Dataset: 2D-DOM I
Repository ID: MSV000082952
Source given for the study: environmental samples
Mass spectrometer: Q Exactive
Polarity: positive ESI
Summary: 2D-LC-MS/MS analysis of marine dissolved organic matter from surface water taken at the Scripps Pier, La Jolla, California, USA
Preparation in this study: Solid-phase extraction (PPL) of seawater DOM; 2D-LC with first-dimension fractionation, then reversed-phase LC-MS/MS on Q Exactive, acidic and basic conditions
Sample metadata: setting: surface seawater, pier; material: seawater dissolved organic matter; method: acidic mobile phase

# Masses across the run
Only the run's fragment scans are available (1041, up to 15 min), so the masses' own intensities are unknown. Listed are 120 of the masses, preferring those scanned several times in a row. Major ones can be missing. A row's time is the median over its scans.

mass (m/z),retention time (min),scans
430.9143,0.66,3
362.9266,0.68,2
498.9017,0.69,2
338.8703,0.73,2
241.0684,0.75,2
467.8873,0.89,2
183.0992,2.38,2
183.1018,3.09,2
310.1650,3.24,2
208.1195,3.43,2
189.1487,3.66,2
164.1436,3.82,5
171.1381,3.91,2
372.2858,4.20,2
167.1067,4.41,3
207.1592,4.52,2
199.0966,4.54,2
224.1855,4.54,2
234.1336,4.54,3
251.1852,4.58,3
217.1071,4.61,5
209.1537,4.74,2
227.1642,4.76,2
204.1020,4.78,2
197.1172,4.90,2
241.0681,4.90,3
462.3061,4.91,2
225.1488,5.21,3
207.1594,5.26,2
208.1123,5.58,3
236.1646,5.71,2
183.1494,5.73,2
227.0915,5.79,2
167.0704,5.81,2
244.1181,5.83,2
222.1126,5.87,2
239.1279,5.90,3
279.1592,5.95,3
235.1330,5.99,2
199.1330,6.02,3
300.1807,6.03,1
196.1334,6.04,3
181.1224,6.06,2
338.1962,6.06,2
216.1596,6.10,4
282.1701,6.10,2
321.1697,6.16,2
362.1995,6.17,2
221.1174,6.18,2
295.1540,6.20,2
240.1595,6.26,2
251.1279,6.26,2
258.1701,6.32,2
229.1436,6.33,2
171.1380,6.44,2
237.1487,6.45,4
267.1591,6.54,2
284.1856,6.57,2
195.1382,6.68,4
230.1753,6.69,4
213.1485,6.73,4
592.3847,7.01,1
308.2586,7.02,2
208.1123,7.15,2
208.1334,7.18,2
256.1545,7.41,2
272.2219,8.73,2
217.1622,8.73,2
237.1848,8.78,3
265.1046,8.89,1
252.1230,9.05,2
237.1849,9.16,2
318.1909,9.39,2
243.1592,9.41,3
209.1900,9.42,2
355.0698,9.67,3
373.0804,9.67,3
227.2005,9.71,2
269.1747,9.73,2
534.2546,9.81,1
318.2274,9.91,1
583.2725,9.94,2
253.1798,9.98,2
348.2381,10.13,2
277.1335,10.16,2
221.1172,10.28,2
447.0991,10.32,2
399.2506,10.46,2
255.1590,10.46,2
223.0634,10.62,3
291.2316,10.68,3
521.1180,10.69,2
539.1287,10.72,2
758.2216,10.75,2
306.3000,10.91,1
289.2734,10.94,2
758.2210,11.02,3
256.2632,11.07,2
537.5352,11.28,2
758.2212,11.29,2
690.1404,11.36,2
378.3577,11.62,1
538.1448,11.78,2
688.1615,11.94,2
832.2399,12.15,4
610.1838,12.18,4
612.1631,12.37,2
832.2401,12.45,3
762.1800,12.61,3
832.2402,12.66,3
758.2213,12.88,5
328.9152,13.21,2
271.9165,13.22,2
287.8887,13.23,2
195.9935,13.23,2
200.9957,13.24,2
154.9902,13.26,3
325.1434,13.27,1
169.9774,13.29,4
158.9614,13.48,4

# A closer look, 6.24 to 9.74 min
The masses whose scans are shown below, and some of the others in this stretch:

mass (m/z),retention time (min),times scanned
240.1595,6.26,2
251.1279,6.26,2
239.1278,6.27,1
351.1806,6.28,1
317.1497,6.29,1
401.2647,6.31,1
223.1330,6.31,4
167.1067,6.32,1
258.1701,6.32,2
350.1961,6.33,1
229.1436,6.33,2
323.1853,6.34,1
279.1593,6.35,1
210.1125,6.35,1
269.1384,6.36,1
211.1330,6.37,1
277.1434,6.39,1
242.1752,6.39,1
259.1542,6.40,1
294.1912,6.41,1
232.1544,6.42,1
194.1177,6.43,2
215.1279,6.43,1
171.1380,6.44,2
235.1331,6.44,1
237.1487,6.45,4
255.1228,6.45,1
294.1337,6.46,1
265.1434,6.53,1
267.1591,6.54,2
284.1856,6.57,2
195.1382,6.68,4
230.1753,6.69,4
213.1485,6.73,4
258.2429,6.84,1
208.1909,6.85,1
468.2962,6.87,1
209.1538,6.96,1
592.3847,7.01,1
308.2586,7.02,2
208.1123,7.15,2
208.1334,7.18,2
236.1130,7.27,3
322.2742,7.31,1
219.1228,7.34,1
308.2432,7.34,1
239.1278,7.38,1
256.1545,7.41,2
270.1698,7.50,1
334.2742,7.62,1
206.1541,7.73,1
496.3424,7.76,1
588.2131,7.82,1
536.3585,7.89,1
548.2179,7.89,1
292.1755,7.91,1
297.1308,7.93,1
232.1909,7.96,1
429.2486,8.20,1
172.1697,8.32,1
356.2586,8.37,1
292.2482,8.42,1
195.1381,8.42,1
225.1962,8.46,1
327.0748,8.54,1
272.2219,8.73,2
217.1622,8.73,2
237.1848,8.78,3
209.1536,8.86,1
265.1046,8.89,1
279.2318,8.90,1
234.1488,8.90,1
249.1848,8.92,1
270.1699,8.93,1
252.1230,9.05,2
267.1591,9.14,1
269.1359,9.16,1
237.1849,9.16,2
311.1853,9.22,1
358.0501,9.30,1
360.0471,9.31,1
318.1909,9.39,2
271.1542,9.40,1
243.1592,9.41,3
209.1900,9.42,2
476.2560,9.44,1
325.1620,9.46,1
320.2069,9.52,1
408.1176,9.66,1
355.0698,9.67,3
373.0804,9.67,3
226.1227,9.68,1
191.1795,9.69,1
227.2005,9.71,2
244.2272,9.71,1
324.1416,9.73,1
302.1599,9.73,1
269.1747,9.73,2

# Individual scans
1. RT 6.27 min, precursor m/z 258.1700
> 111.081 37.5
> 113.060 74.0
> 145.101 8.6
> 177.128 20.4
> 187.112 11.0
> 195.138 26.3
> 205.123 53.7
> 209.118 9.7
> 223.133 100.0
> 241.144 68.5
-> Ion C13H24NO4+, likely [M+NH4]+ of C13H20O4; structure open. Confidence 0.95.
Annotated peaks: 111.081 C7H11O+ loss of C6H13NO3 | 113.060 C6H9O2+ loss of C7H15NO2 | 145.101 C11H13+ | 177.128 C12H17O+ | 187.112 C13H15O+ | 195.138 C12H19O2+ loss of CH5NO2 | 205.123 C13H17O2+ loss of 2 H2O + NH3 | 209.118 C12H17O3+ | 223.133 C13H19O3+ loss of H2O + NH3 | 241.144 C13H21O4+ loss of NH3

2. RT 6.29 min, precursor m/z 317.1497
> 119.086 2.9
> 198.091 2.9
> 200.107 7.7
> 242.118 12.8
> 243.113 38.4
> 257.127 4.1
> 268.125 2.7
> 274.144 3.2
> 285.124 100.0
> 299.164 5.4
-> Ion C17H21N2O4+, likely [M+H]+ of C17H20N2O4; structure open. Confidence 0.88.
Annotated peaks: 200.107 C13H14NO+ loss of C4H7NO3 | 242.118 C15H16NO2+ loss of C2H5NO2 | 243.113 C14H15N2O2+ loss of C3H6O2 | 285.124 C16H17N2O3+ loss of CH4O

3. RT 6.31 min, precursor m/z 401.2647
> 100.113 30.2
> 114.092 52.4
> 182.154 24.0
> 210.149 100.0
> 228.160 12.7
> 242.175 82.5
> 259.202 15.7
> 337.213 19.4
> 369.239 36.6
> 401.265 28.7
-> Ion C20H37N2O6+, likely [M+H]+ of C20H36N2O6; structure open. Confidence 0.99. Class: Fatty Acyls.
Annotated peaks: 100.113 C6H14N+ | 114.092 C6H12NO+ | 182.154 C11H20NO+ | 210.149 C12H20NO2+ loss of C8H17NO4 | 228.160 C12H22NO3+ loss of C8H15NO3 | 242.175 C13H24NO3+ loss of C7H13NO3 | 259.202 C13H27N2O3+ loss of C7H10O3 | 337.213 C18H29N2O4+ | 369.239 C19H33N2O5+ loss of CH4O | 401.265 precursor
Ranked candidates for C20H36N2O6 [M+H]+: 24% COC(=O)CCCCC(=O)NCCCCCCNC(=O)CCCCC(=O)OC | 3% O=C(O)CCCCCC(=O)NCCCCCCNC(=O)CCCCCC(=O)O | 73% other

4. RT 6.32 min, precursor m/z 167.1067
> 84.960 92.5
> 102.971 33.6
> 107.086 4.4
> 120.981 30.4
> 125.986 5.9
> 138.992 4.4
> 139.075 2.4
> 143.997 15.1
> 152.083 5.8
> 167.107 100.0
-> Best ion formula, uncertain: C10H15O2+. Some main peaks are unassigned, so the spectrum may be mixed.

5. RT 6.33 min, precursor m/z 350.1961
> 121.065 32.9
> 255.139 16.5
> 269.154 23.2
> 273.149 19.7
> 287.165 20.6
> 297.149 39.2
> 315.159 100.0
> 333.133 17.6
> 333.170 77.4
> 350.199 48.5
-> Ion formula C19H28NO5+; adduct and structure open. Confidence 1.00.
Annotated peaks: 121.065 C8H9O+ | 255.139 C17H19O2+ | 269.154 C18H21O2+ | 273.149 C17H21O3+ loss of C2H7NO2 | 287.165 C18H23O3+ loss of CH5NO2 | 297.149 C19H21O3+ loss of 2 H2O + NH3 | 315.159 C19H23O4+ loss of H2O + NH3 | 333.170 C19H25O5+ loss of NH3 | 350.199 precursor

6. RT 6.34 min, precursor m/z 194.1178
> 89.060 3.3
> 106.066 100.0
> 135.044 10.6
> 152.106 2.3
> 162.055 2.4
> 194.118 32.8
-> Ion C11H16NO2+, likely [M+H]+ of C11H15NO2; structure open. Confidence 0.99.
Annotated peaks: 106.066 C7H8N+ loss of C4H8O2 | 135.044 C8H7O2+ loss of C3H9N | 194.118 precursor
Ranked candidates for C11H15NO2 [M+H]+: 12% ethyl 3-(4-aminophenyl)propanoate, CCOC(=O)CCc1ccc(N)cc1 | 88% other

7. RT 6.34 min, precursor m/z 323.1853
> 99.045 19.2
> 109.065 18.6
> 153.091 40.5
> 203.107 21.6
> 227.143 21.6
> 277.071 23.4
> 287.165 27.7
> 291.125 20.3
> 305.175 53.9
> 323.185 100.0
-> Ion formula C18H27O5+; adduct and structure open. Confidence 0.99.
Annotated peaks: 99.045 C5H7O2+ | 109.065 C7H9O+ | 153.091 C9H13O2+ loss of C9H14O3 | 203.107 C13H15O2+ loss of C5H12O3 | 227.143 C16H19O+ | 287.165 C18H23O3+ loss of 2 H2O | 305.175 C18H25O4+ loss of H2O | 323.185 precursor

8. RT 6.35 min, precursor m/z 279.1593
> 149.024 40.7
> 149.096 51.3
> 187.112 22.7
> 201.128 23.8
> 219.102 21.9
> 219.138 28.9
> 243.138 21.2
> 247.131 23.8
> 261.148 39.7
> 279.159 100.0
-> Ion formula C16H23O4+; adduct and structure open. Confidence 1.00.
Annotated peaks: 149.024 C8H5O3+ loss of C8H18O | 149.096 C10H13O+ loss of C6H10O3 | 187.112 C13H15O+ loss of C3H8O3 | 201.128 C14H17O+ loss of C2H6O3 | 219.102 C13H15O3+ loss of C3H8O | 219.138 C14H19O2+ loss of C2H4O2 | 243.138 C16H19O2+ loss of 2 H2O | 261.148 C16H21O3+ loss of H2O | 279.159 precursor

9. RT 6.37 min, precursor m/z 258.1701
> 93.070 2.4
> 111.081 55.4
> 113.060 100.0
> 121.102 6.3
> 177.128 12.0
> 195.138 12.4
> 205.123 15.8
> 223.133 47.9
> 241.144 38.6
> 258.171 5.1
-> Ion formula C13H24NO4+; adduct and structure open. Confidence 1.00.
Annotated peaks: 111.081 C7H11O+ loss of C6H13NO3 | 113.060 C6H9O2+ loss of C7H15NO2 | 121.102 C9H13+ loss of C4H11NO4 | 177.128 C12H17O+ | 195.138 C12H19O2+ loss of CH5NO2 | 205.123 C13H17O2+ loss of 2 H2O + NH3 | 223.133 C13H19O3+ loss of H2O + NH3 | 241.144 C13H21O4+ loss of NH3 | 258.171 precursor

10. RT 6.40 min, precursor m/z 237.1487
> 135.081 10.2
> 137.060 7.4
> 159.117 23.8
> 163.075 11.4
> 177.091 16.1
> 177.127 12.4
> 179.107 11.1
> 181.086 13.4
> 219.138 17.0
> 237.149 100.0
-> Ion C14H21O3+, likely [M+H]+ of C14H20O3; structure open. Confidence 0.89.
Annotated peaks: 135.081 C9H11O+ loss of C5H10O2 | 137.060 C8H9O2+ loss of C6H12O | 159.117 C12H15+ loss of C2H6O3 | 163.075 C10H11O2+ loss of C4H10O | 177.091 C11H13O2+ loss of C3H8O | 177.127 C12H17O+ loss of C2H4O2 | 179.107 C11H15O2+ loss of C3H6O | 181.086 C10H13O3+ loss of C4H8 | 219.138 C14H19O2+ loss of H2O | 237.149 precursor

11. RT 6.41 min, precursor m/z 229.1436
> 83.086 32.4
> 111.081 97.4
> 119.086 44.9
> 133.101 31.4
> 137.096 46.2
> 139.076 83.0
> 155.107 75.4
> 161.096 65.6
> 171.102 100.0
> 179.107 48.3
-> Ion formula C12H21O4+; adduct and structure open. Confidence 1.00.
Annotated peaks: 83.086 C6H11+ loss of C6H10O4 | 111.081 C7H11O+ loss of C5H10O3 | 119.086 C9H11+ | 133.101 C10H13+ | 137.096 C9H13O+ loss of C3H8O3 | 139.076 C8H11O2+ loss of C4H10O2 | 155.107 C9H15O2+ loss of C3H6O2 | 161.096 C11H13O+ | 171.102 C9H15O3+ loss of C3H6O | 179.107 C11H15O2+

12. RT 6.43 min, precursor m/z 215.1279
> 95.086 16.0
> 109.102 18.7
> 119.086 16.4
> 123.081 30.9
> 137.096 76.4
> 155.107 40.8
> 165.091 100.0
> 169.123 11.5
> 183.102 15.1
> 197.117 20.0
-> Ion formula C11H19O4+; adduct and structure open. Confidence 1.00.
Annotated peaks: 95.086 C7H11+ loss of C4H8O4 | 109.102 C8H13+ loss of C3H6O4 | 119.086 C9H11+ | 123.081 C8H11O+ loss of C3H8O3 | 137.096 C9H13O+ loss of C2H6O3 | 155.107 C9H15O2+ loss of C2H4O2 | 165.091 C10H13O2+ | 169.123 C10H17O2+ loss of CH2O2 | 183.102 C10H15O3+ loss of CH4O | 197.117 C11H17O3+ loss of H2O

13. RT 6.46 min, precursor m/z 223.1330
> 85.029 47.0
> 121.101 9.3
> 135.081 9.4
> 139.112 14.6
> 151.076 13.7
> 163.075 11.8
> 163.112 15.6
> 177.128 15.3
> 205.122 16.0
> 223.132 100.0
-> Ion formula C13H19O3+; adduct and structure open. Confidence 1.00.
Annotated peaks: 85.029 C4H5O2+ loss of C9H14O | 121.101 C9H13+ loss of C4H6O3 | 135.081 C9H11O+ loss of C4H8O2 | 139.112 C9H15O+ loss of C4H4O2 | 151.076 C9H11O2+ loss of C4H8O | 163.075 C10H11O2+ loss of C3H8O | 163.112 C11H15O+ loss of C2H4O2 | 177.128 C12H17O+ loss of CH2O2 | 205.122 C13H17O2+ loss of H2O | 223.132 precursor

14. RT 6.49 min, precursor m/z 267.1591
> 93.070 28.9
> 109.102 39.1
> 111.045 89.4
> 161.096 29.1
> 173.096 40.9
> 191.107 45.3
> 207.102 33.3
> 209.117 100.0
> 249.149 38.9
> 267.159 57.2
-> Ion formula C15H23O4+; adduct and structure open. Confidence 1.00.
Annotated peaks: 93.070 C7H9+ loss of C8H14O4 | 109.102 C8H13+ loss of C7H10O4 | 111.045 C6H7O2+ loss of C9H16O2 | 161.096 C11H13O+ loss of C4H10O3 | 173.096 C12H13O+ | 191.107 C12H15O2+ loss of C3H8O2 | 207.102 C12H15O3+ loss of C3H8O | 209.117 C12H17O3+ loss of C3H6O | 249.149 C15H21O3+ loss of H2O | 267.159 precursor

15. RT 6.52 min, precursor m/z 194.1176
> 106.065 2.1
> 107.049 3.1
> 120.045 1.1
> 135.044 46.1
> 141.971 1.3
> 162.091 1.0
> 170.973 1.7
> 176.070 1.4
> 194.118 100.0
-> Ion formula C11H16NO2+; adduct and structure open. Confidence 0.99.
Annotated peaks: 106.065 C7H8N+ loss of C4H8O2 | 107.049 C7H7O+ loss of C4H9NO | 135.044 C8H7O2+ loss of C3H9N | 194.118 precursor

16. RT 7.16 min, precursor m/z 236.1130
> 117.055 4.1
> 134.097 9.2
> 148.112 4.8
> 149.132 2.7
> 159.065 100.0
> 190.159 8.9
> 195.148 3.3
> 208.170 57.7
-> [M+NH4]+ of C9H14O6; best candidate, uncertain: triacetin, CC(=O)OCC(COC(C)=O)OC(C)=O. This scan alone may not settle the call. Confidence 0.57.
Annotated peaks: 117.055 C5H9O3+ loss of C4H9NO3 | 159.065 C7H11O4+ loss of C2H7NO2
Ranked candidates for C9H14O6 [M+NH4]+: 57% triacetin, CC(=O)OCC(COC(C)=O)OC(C)=O | 43% other

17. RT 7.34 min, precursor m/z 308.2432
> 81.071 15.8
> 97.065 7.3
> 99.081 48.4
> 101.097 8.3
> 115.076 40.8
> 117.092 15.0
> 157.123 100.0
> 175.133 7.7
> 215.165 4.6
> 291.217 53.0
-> Ion C15H34NO5+, likely [M+NH4]+ of C15H30O5; structure open. Confidence 0.92.
Annotated peaks: 81.071 C6H9+ | 97.065 C6H9O+ | 99.081 C6H11O+ | 101.097 C6H13O+ | 115.076 C6H11O2+ | 117.092 C6H13O2+ loss of C9H21NO3 | 157.123 C9H17O2+ | 175.133 C9H19O3+ loss of C6H15NO2 | 215.165 C12H23O3+ | 291.217 C15H31O5+ loss of NH3

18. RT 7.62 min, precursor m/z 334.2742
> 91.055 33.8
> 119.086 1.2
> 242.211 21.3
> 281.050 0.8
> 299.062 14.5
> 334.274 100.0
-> Ion C21H36NO2+, likely [M]+ of C21H36NO2; structure open. Confidence 0.90.
Annotated peaks: 91.055 C7H7+ | 242.211 C14H28NO2+ loss of C7H8 | 334.274 precursor
Ranked candidates for C21H36NO2 [M]+: 19% C[N+](C)(CCCCCCCCCCCC(=O)O)Cc1ccccc1 (in silico) | 5% benzyl-(2-decoxy-2-oxoethyl)-dimethylazanium, CCCCCCCCCCOC(=O)C[N+](C)(C)Cc1ccccc1 | 76% other

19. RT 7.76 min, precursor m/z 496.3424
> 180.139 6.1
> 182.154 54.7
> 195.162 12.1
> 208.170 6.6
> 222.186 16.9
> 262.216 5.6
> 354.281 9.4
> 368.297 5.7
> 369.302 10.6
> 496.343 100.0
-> Ion formula C31H46NO4+; adduct and structure open. Confidence 0.91.
Annotated peaks: 180.139 C11H18NO+ | 182.154 C11H20NO+ | 208.170 C13H22NO+ | 222.186 C14H24NO+ | 262.216 C17H28NO+ | 354.281 C24H36NO+ loss of C7H10O3 | 368.297 C25H38NO+ loss of C6H8O3 | 369.302 C22H41O4+ loss of C9H5N | 496.343 precursor

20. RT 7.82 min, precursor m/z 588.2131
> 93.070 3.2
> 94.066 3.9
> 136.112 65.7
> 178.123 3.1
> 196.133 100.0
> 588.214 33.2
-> Formula only (level 4): ion C22H38NO17+; adduct uncertain.
Annotated peaks: 136.112 C9H14N+ | 196.133 C11H18NO2+ | 588.214 precursor

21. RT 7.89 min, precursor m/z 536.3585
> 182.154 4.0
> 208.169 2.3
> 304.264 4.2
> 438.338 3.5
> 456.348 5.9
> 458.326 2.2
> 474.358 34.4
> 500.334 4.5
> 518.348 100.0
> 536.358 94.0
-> Ion C30H50NO7+, likely [M+H]+ of C30H49NO7; structure open. Confidence 0.72.
Annotated peaks: 304.264 C20H34NO+ | 456.348 C29H46NO3+ loss of CH4O4 | 474.358 C29H48NO4+ loss of CH2O3 | 518.348 C30H48NO6+ loss of H2O | 536.358 precursor
Ranked candidates for C30H49NO7 [M+H]+: 12% Melearoride B, CCCC(O)CC1CCC(C)CCCCC(=O)N(C)C(Cc2ccc(OCC(O)C(C)(C)O)cc2)C(=O)O1 | 88% other

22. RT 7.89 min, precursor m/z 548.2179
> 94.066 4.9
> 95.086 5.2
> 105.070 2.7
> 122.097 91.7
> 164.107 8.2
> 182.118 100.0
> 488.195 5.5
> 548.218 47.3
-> Formula candidates: C20H38NO16+, score 0.74; C33H30N3O5+, score 0.17. Assuming C20H38NO16+: fragments: 182.118 C10H16NO2+, 164.107 C10H14NO+, 122.097 C8H12N+, 95.086 C7H11+, 94.066 C6H8N+. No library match.

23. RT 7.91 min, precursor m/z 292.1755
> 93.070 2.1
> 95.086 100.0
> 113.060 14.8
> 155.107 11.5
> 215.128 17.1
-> Ion formula C13H26NO6+; adduct and structure open. Confidence 1.00. Class: Carboxylic acids and derivatives.
Annotated peaks: 95.086 C7H11+ loss of C6H15NO6 | 113.060 C6H9O2+ loss of C7H17NO4 | 155.107 C9H15O2+ loss of C4H11NO4 | 215.128 C11H19O4+ loss of C2H7NO2

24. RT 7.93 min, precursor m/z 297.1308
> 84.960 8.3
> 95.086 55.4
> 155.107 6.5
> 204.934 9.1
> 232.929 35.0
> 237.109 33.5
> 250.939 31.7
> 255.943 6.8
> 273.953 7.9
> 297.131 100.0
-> Ion C13H22NaO6+, likely [M+Na]+ of C13H22O6; structure open. Confidence 0.99. Class: Carboxylic acids and derivatives.
Annotated peaks: 95.086 C7H11+ | 155.107 C9H15O2+ loss of C4H7NaO4 | 237.109 C11H18NaO4+ loss of C2H4O2 | 297.131 precursor
Ranked candidates for C13H22O6 [M+Na]+: 14% 2,2-bis(acetyloxymethyl)pentyl acetate, CCCC(COC(C)=O)(COC(C)=O)COC(C)=O | 6% 4,7-diacetyloxyheptyl acetate, CC(=O)OCCCC(CCCOC(C)=O)OC(C)=O | 6% (3,5-diacetyloxy-2,4-dimethylpentyl) acetate, CC(=O)OCC(C)C(OC(C)=O)C(C)COC(C)=O | 6% CCCCC(OC(C)=O)C(COC(C)=O)OC(C)=O (in silico) | 68% other

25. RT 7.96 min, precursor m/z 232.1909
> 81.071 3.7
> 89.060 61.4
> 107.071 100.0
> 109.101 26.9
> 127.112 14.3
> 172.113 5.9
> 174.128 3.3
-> Ion formula C12H26NO3+; adduct and structure open. Confidence 0.98.
Annotated peaks: 107.071 C4H11O3+ loss of C8H15N | 109.101 C8H13+ | 127.112 C8H15O+ loss of C4H11NO2

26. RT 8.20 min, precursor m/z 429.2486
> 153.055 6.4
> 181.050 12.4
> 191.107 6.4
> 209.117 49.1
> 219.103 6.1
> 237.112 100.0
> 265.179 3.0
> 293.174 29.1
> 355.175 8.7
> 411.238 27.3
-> Ion formula C22H37O8+; adduct and structure open. Confidence 0.98.
Annotated peaks: 153.055 C8H9O3+ | 181.050 C9H9O4+ | 191.107 C12H15O2+ | 209.117 C12H17O3+ | 219.103 C13H15O3+ | 237.112 C13H17O4+ loss of C9H20O4 | 293.174 C17H25O4+ loss of C5H12O4 | 355.175 C18H27O7+ loss of C4H10O | 411.238 C22H35O7+ loss of H2O

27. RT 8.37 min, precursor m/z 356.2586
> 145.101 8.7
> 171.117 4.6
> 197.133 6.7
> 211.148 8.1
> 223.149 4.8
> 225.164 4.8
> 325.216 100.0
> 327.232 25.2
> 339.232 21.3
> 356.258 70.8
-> Best ion formula, uncertain: C23H34NO2+. Confidence 0.80.
Annotated peaks: 145.101 C11H13+ | 171.117 C13H15+ loss of C10H19NO2 | 197.133 C15H17+ loss of C8H17NO2 | 211.148 C16H19+ loss of C7H15NO2 | 223.149 C17H19+ loss of C6H15NO2 | 225.164 C17H21+ loss of C6H13NO2 | 325.216 C22H29O2+ loss of CH5N | 327.232 C22H31O2+ loss of CH3N | 339.232 C23H31O2+ loss of NH3 | 356.258 precursor

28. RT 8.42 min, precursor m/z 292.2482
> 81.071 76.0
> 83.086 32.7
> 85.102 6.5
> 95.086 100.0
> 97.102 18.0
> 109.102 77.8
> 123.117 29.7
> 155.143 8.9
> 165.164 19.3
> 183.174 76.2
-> Ion C15H34NO4+, likely [M+NH4]+ of C15H30O4; structure open. Confidence 0.97.
Annotated peaks: 81.071 C6H9+ | 83.086 C6H11+ | 85.102 C6H13+ | 95.086 C7H11+ | 97.102 C7H13+ | 109.102 C8H13+ | 123.117 C9H15+ | 155.143 C10H19O+ | 165.164 C12H21+ | 183.174 C12H23O+

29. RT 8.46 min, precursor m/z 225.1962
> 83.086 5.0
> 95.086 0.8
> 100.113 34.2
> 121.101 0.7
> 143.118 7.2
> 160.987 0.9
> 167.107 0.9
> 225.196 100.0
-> Dicyclohexylurea, O=C(NC1CCCCC1)NC1CCCCC1; C13H24N2O, [M+H]+. No standard was run. Confidence 0.98. Class: Organic carbonic acids and derivatives.
Annotated peaks: 83.086 C6H11+ (*C1CCCCC1) | 100.113 C6H14N+ (*NC1CCCCC1) | 143.118 C7H15N2O+ (*NC(=O)NC1CCCCC1) | 225.196 precursor
Ranked candidates for C13H24N2O [M+H]+: 98% Dicyclohexylurea, O=C(NC1CCCCC1)NC1CCCCC1 | 2% other

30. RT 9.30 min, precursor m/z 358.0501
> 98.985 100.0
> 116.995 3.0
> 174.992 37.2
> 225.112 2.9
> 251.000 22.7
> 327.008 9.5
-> Best ion formula, uncertain: C10H24Cl3NO4P+.

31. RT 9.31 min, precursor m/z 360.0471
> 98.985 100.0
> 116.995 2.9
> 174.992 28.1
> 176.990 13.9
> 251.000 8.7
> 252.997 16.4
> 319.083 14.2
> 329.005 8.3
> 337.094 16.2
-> Best ion formula, uncertain: C10H24Cl3NO4P+. The selected precursor is its M+2 isotope peak.

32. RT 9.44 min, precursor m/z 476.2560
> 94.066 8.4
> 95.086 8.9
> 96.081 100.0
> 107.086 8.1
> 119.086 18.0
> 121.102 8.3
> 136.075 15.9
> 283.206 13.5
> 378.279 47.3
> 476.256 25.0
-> Losses from the precursor: H3PO4 to 378.279. By mass alone: 121.102 C9H13+, 119.086 C9H11+, 107.086 C8H11+, 96.081 C6H10N+, 95.086 C7H11+, 94.066 C6H8N+. Formula candidates: C26H39NO5P+, score 0.33. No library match.

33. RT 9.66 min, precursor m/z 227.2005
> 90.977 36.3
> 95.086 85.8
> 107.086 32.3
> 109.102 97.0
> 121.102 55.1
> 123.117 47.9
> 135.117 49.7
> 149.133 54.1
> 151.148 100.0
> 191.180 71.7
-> Ion formula C14H27O2+; adduct and structure open. Confidence 1.00.
Annotated peaks: 95.086 C7H11+ loss of C7H16O2 | 107.086 C8H11+ | 109.102 C8H13+ loss of C6H14O2 | 121.102 C9H13+ | 123.117 C9H15+ loss of C5H12O2 | 149.133 C11H17+ | 151.148 C11H19+ loss of C3H8O2 | 191.180 C14H23+ loss of 2 H2O

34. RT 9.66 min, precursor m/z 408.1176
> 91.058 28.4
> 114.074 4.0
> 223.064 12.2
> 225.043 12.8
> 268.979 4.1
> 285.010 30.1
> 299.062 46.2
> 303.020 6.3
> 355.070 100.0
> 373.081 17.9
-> Likely siloxane background ion. Confidence 0.95.

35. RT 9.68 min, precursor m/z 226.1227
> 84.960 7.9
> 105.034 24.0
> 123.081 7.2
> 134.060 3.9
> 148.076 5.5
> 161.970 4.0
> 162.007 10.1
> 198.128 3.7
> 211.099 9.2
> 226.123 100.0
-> Ion C15H16NO+, likely [M+H]+ of C15H15NO; structure open. Confidence 0.78. Class: Benzene and substituted derivatives.
Annotated peaks: 105.034 C7H5O+ loss of C8H11N | 123.081 C8H11O+ loss of C7H5N | 134.060 C8H8NO+ loss of C7H8 | 148.076 C9H10NO+ loss of C6H6 | 198.128 C14H16N+ loss of CO | 211.099 C14H13NO+• | 226.123 precursor

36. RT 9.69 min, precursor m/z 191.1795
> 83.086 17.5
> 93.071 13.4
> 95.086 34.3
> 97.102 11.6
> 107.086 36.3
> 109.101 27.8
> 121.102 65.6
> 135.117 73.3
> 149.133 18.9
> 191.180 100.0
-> Ion formula C14H23+; adduct and structure open. Confidence 1.00.
Annotated peaks: 83.086 C6H11+ loss of C8H12 | 93.071 C7H9+ loss of C7H14 | 95.086 C7H11+ loss of C7H12 | 97.102 C7H13+ loss of C7H10 | 107.086 C8H11+ loss of C6H12 | 109.101 C8H13+ loss of C6H10 | 121.102 C9H13+ loss of C5H10 | 135.117 C10H15+ loss of C4H8 | 149.133 C11H17+ loss of C3H6 | 191.180 precursor

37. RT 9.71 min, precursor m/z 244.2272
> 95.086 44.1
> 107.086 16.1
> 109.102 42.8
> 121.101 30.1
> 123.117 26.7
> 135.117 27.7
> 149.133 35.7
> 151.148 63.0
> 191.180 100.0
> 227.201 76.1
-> Ion formula C14H30NO2+; adduct and structure open. Confidence 1.00.
Annotated peaks: 95.086 C7H11+ | 107.086 C8H11+ | 109.102 C8H13+ | 121.101 C9H13+ | 123.117 C9H15+ | 149.133 C11H17+ | 151.148 C11H19+ | 191.180 C14H23+ loss of 2 H2O + NH3 | 227.201 C14H27O2+ loss of NH3

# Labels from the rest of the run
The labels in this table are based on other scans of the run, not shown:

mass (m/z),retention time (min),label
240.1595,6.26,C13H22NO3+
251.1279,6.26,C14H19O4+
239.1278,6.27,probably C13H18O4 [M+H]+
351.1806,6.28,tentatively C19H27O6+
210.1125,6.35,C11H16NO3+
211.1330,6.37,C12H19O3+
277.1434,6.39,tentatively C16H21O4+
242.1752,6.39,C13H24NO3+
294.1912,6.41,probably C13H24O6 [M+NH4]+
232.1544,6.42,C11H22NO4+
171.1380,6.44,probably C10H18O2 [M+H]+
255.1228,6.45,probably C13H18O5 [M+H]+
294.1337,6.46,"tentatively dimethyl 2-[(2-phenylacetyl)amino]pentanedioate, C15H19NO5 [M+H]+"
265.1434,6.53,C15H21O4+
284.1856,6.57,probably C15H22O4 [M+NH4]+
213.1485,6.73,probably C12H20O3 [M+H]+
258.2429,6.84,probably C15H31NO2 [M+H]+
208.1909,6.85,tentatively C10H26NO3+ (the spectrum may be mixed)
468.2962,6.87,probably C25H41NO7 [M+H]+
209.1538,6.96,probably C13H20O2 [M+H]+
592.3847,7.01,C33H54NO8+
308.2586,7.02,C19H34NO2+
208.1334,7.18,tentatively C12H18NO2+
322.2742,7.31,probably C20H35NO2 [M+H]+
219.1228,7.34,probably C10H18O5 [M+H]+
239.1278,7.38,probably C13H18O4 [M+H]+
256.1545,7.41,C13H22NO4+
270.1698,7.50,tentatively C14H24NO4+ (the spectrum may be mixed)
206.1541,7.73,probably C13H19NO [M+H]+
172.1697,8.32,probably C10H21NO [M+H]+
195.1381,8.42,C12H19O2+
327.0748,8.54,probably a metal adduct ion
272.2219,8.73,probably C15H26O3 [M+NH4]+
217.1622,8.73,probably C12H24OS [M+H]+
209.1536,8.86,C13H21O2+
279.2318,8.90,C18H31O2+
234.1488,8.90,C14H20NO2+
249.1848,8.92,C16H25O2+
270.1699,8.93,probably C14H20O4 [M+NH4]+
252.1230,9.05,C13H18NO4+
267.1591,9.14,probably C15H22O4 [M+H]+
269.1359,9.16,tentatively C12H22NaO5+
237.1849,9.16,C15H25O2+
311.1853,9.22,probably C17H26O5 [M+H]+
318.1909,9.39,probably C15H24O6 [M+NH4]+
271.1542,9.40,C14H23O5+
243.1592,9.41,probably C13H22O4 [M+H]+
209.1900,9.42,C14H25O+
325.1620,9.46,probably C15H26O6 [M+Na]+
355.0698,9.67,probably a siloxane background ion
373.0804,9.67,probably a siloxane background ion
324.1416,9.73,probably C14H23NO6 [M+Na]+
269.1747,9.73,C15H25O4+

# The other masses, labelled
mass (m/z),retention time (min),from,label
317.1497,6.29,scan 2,probably C17H20N2O4 [M+H]+
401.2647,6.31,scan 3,probably C20H36N2O6 [M+H]+
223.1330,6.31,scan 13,C13H19O3+
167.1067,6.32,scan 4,tentatively C10H15O2+ (the spectrum may be mixed)
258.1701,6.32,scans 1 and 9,probably C13H20O4 [M+NH4]+
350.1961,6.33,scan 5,C19H28NO5+
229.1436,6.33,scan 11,C12H21O4+
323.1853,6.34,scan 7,C18H27O5+
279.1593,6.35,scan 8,C16H23O4+
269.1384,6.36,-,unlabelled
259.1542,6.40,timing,probably [M+H-H2O]+ of the molecule that gives 294.1912 (C13H24O6)
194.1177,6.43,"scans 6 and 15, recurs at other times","probably C11H15NO2 [M+H]+ (perhaps background, or a peak's tail)"
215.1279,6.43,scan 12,C11H19O4+
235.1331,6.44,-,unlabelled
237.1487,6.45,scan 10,probably C14H20O3 [M+H]+
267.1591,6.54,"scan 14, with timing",probably [M+H]+ of the molecule that gives 284.1856 (C15H22O4)
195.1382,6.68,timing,probably [M+H-H2O]+ of the molecule that gives 213.1485 (C12H20O3)
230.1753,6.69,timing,probably [M+NH4]+ of the molecule that gives 213.1485 (C12H20O3)
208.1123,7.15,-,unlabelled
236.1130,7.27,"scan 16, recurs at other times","tentatively triacetin, C9H14O6 [M+NH4]+ (perhaps background, or a peak's tail)"
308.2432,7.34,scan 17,probably C15H30O5 [M+NH4]+
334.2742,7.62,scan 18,probably C21H36NO2 [M]+
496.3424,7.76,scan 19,C31H46NO4+
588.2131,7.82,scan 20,C22H38NO17+
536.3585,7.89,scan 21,probably C30H49NO7 [M+H]+
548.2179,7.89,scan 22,unlabelled
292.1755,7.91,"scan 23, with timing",probably [M+NH4]+ of the molecule that gives 297.1308 (C13H22O6)
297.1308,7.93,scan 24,probably C13H22O6 [M+Na]+
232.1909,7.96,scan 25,C12H26NO3+
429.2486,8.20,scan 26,C22H37O8+
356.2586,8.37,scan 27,tentatively C23H34NO2+
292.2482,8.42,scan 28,probably C15H30O4 [M+NH4]+
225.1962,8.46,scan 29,"Dicyclohexylurea, C13H24N2O [M+H]+, usually a lab contaminant"
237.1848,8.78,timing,probably [M+H-H2O]+ of the molecule that gives 272.2219 (C15H26O3)
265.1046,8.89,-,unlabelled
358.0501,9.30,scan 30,tentatively C10H24Cl3NO4P+
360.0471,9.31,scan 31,perhaps an isotope peak of C10H24Cl3NO4P+
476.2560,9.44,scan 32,unlabelled
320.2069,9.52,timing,probably [M+NH4]+ of the molecule that gives 325.1620 (C15H26O6)
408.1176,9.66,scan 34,probably a siloxane background ion
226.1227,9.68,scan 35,probably C15H15NO [M+H]+
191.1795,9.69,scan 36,C14H23+
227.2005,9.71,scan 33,C14H27O2+
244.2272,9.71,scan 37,C14H30NO2+
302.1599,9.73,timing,probably [M+H]+ of the molecule that gives 324.1416 (C14H23NO6)

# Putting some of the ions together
- At 6.41 min, 2 masses probably come from one molecule, C13H24O6: 294.1912 [M+NH4]+ and 259.1542 [M+H-H2O]+.
- At 6.57 min, 2 masses probably come from one molecule, C15H22O4: 284.1856 [M+NH4]+ and 267.1591 [M+H]+.
- At 6.73 min, 3 masses probably come from one molecule, C12H20O3: 213.1485 [M+H]+, 230.1753 [M+NH4]+ and 195.1382 [M+H-H2O]+.
- At 7.93 min, 2 masses probably come from one molecule, C13H22O6: 297.1308 [M+Na]+ and 292.1755 [M+NH4]+.
- At 8.73 min, 2 masses probably come from one molecule, C15H26O3: 272.2219 [M+NH4]+ and 237.1848 [M+H-H2O]+.
- At 9.46 min, 2 masses probably come from one molecule, C15H26O6: 325.1620 [M+Na]+ and 320.2069 [M+NH4]+.
- At 9.73 min, 2 masses probably come from one molecule, C14H23NO6: 324.1416 [M+Na]+ and 302.1599 [M+H]+.